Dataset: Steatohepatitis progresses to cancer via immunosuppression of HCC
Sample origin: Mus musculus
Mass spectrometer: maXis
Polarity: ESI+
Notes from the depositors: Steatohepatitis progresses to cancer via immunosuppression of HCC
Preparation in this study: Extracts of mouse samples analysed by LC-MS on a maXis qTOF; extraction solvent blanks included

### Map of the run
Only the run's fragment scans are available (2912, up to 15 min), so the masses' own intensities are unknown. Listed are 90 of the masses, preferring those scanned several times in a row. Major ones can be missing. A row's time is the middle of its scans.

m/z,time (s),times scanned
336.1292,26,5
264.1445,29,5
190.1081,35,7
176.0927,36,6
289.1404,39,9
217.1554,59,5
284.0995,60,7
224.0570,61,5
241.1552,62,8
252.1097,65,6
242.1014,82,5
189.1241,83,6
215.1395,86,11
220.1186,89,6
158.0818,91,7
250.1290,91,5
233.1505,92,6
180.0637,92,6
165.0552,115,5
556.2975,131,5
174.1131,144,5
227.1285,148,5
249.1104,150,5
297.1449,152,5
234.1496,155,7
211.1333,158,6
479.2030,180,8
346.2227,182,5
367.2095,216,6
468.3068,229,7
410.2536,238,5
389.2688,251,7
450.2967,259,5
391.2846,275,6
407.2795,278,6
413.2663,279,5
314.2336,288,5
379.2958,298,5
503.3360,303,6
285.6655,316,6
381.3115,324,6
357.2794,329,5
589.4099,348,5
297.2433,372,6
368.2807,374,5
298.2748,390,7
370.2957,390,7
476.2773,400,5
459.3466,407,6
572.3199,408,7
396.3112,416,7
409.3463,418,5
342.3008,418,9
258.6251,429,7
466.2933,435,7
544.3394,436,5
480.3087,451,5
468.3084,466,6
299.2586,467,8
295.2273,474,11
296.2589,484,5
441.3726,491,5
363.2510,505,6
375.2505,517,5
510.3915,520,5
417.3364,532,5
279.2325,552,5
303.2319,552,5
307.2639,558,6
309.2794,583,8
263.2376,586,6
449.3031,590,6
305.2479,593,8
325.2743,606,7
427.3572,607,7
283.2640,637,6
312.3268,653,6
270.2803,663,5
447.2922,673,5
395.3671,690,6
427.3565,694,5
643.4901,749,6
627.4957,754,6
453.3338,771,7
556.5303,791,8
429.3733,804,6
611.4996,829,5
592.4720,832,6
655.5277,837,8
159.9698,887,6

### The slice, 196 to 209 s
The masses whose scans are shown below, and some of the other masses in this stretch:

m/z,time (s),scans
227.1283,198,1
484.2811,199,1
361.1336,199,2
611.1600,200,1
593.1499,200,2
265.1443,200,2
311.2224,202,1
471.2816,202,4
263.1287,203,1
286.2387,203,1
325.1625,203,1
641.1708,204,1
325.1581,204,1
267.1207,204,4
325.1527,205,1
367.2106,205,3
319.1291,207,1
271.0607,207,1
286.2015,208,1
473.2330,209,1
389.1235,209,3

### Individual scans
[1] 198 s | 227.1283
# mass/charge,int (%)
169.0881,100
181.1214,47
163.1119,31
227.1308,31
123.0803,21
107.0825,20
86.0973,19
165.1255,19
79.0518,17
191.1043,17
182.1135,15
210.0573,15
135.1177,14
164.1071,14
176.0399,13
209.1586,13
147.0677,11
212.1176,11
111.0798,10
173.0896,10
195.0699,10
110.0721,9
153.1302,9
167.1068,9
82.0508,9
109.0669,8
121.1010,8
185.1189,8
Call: Neutral losses: CH2O2 + H2O to 163.1119. By mass alone: 135.1177 C10H15+, 121.1010 C9H13+, 86.0973 C5H12N+.

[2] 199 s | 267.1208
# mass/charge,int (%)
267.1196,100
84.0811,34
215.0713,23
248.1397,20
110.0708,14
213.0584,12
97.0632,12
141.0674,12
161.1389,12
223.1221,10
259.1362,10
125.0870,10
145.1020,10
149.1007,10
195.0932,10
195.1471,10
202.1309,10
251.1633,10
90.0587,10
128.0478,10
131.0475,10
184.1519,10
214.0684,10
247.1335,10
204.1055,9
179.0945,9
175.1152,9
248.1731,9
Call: By mass alone: 161.1389 C6H17N4O+, 84.0811 C5H10N+.

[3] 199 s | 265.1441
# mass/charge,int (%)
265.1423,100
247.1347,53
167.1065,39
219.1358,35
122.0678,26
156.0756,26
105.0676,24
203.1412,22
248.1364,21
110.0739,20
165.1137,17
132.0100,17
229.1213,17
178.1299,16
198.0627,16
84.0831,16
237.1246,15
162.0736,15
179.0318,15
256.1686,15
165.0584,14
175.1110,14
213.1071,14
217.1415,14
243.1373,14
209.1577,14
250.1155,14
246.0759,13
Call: Likely formula C15H20O4 ([M+H]+, ion C15H21O4+).

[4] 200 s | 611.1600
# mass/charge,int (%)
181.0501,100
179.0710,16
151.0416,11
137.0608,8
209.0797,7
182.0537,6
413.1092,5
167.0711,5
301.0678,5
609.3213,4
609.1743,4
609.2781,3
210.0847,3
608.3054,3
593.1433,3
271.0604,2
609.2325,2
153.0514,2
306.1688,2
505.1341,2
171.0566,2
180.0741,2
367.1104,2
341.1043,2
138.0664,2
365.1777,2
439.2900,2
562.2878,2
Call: Ion formula probably C27H31O16+.
Peaks: m/z 137.0608 C8H9O2+; m/z 167.0711 C9H11O3+; m/z 179.0710 C10H11O3+; m/z 181.0501 C9H9O4+; m/z 209.0797 C11H13O4+; m/z 413.1092 C18H21O11+

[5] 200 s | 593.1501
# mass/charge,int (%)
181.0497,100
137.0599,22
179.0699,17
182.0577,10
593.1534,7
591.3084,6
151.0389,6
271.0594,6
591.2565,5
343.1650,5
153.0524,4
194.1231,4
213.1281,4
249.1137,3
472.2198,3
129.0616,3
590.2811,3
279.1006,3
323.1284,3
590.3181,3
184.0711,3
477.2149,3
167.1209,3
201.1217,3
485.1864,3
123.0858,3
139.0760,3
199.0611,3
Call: Ion formula probably C27H29O15+.
Peaks: m/z 137.0599 C8H9O2+; m/z 151.0389 C8H7O3+; m/z 179.0699 C10H11O3+; m/z 181.0497 C9H9O4+; m/z 271.0594 C15H11O5+; m/z 593.1534 precursor

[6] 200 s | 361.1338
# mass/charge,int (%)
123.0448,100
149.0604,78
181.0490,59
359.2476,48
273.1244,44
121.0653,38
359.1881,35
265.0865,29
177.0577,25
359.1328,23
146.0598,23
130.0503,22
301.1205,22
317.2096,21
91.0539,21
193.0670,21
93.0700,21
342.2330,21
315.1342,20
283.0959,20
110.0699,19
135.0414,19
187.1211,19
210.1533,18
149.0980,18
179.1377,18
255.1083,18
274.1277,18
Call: Ranked ion formulas (unconfirmed): C17H21N4O3S+ 0.08. By mass alone: 130.0503 C5H8NO3+, 123.0448 C7H7O2+, 93.0700 C7H9+, 91.0539 C7H7+.

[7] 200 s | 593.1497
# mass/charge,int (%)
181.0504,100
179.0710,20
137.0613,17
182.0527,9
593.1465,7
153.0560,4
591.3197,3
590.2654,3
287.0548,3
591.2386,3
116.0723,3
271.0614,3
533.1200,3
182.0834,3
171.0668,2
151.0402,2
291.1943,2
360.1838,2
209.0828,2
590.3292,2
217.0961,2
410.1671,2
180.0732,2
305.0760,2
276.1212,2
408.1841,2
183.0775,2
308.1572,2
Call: Ion formula probably C27H29O15+. This scan alone may not settle the call.
Peaks: m/z 179.0710 C10H11O3+; m/z 181.0504 C9H9O4+; m/z 593.1465 precursor

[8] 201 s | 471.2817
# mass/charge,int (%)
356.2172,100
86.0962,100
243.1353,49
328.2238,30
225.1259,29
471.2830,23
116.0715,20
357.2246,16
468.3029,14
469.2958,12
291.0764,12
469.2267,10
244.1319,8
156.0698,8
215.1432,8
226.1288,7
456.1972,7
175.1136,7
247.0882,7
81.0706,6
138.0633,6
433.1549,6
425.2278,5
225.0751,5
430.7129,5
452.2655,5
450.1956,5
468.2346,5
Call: Likely formula C22H38N4O7 ([M+H]+, ion C22H39N4O7+).
Peaks: m/z 81.0706 C6H9+; m/z 86.0962 C5H12N+; m/z 116.0715 C5H10NO2+; m/z 215.1432 C15H19O+; m/z 225.0751 C11H13O5+; m/z 243.1353 C11H19N2O4+; m/z 247.0882 C16H11N2O+; m/z 328.2238 C16H30N3O4+; m/z 356.2172 C17H30N3O5+; m/z 357.2246 C17H31N3O5+•; m/z 425.2278 C21H33N2O7+ loss of CH6N2; m/z 471.2830 precursor

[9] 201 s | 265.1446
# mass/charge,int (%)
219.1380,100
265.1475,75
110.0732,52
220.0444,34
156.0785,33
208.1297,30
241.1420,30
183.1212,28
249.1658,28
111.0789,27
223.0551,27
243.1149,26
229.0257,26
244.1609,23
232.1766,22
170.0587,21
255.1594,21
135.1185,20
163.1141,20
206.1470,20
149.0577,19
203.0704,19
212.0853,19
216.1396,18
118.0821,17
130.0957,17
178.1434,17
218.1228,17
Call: Neutral losses: CH2O2 to 219.1380.

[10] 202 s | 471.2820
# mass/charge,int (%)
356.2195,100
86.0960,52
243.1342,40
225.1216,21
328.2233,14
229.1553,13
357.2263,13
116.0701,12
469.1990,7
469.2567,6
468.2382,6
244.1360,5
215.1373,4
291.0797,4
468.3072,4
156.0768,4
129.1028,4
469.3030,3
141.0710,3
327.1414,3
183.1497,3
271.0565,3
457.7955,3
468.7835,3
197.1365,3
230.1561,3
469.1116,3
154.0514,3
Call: Likely formula C22H38N4O7 ([M+H]+, ion C22H39N4O7+).
Peaks: m/z 86.0960 C5H12N+; m/z 116.0701 C5H10NO2+; m/z 229.1553 C11H21N2O3+; m/z 243.1342 C11H19N2O4+; m/z 328.2233 C16H30N3O4+; m/z 356.2195 C17H30N3O5+

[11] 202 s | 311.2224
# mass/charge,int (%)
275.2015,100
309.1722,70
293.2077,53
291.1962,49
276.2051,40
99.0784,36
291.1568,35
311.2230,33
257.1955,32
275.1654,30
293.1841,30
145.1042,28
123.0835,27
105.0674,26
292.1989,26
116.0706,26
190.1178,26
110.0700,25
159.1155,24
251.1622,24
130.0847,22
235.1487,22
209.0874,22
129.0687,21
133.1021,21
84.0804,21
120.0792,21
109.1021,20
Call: Neutral losses: 2 H2O to 275.2015. By mass alone: 133.1021 C10H13+, 109.1021 C8H13+, 84.0804 C5H10N+.

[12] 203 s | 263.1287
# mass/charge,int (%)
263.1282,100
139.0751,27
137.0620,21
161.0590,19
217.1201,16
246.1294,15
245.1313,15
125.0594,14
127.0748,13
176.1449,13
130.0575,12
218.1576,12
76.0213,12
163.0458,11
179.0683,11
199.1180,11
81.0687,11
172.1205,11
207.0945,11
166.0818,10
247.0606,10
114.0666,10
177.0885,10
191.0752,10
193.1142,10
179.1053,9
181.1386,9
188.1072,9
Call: Ion formula C15H19O4+; adduct and structure open.

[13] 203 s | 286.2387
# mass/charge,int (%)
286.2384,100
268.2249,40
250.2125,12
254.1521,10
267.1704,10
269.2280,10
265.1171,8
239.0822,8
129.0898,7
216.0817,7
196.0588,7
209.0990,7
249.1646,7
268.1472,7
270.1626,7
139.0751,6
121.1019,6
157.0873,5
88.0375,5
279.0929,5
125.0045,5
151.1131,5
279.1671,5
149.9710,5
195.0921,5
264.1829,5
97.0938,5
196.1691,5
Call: Ion formula probably C16H32NO3+.

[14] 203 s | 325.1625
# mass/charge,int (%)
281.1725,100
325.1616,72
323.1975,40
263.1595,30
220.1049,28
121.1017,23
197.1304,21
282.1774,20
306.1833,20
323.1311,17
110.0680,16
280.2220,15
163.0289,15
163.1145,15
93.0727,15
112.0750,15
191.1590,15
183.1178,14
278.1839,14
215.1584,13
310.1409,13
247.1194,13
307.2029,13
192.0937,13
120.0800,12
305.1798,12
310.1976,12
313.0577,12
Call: Neutral losses: CO2 to 281.1725. By mass alone: 121.1017 C9H13+.

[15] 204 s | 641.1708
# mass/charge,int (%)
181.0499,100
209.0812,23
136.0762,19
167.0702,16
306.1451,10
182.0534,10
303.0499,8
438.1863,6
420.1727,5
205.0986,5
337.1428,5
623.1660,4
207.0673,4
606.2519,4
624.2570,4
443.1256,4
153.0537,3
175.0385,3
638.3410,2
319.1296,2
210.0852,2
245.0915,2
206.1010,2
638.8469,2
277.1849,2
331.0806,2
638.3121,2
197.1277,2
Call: Ion formula probably C28H33O17+.
Peaks: m/z 167.0702 C9H11O3+; m/z 181.0499 C9H9O4+; m/z 209.0812 C11H13O4+; m/z 303.0499 C15H11O7+; m/z 306.1451 C17H22O5+•; m/z 337.1428 C21H21O4+; m/z 623.1660 C28H31O16+ loss of H2O

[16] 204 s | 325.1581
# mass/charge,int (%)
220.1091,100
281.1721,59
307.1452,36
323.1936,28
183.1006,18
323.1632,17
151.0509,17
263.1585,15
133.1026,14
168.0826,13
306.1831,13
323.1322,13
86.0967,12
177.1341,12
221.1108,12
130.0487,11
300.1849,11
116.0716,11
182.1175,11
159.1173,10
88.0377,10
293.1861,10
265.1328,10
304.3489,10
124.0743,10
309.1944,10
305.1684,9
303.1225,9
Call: By mass alone: 159.1173 C12H15+, 133.1026 C10H13+, 116.0716 C5H10NO2+, 86.0967 C5H12N+.

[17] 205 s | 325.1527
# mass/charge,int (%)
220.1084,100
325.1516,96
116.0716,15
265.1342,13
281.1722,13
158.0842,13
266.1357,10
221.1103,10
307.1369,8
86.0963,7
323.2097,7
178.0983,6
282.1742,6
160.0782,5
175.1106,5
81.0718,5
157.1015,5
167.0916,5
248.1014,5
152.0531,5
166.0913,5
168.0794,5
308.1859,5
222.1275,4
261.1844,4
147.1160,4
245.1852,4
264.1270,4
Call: Likely formula C17H22N2O3 ([M+Na]+, ion C17H22N2NaO3+). This ion alone may not settle the call.
Peaks: m/z 86.0963 C5H12N+; m/z 116.0716 C5H10NO2+; m/z 157.1015 C12H13+; m/z 158.0842 C10H10N2+•; m/z 168.0794 C10H11NNa+; m/z 220.1084 C14H15NNa+; m/z 222.1275 C16H16N+; m/z 265.1342 C17H17N2O+; m/z 325.1516 precursor

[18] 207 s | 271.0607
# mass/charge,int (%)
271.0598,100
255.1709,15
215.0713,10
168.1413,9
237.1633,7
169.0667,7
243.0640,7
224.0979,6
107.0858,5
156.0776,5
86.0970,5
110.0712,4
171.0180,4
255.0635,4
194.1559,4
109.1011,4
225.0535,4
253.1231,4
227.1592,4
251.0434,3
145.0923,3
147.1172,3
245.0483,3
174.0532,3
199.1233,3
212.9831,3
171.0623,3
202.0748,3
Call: By mass alone: 86.0970 C5H12N+.

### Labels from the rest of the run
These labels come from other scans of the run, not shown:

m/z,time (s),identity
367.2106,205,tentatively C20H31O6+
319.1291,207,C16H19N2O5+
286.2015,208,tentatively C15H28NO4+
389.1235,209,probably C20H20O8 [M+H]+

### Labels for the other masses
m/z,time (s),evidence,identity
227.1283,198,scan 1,unlabelled
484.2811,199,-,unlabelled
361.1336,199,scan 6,unlabelled
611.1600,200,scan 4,tentatively C27H31O16+
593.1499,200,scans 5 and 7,tentatively C27H29O15+
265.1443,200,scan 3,probably C15H20O4 [M+H]+
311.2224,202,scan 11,unlabelled
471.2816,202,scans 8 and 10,probably C22H38N4O7 [M+H]+
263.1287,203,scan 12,probably C15H19O4+
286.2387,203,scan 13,tentatively C16H32NO3+
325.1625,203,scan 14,unlabelled
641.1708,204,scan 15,tentatively C28H33O17+
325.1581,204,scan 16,unlabelled
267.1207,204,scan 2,unlabelled
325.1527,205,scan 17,probably C17H22N2O3 [M+Na]+
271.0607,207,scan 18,unlabelled
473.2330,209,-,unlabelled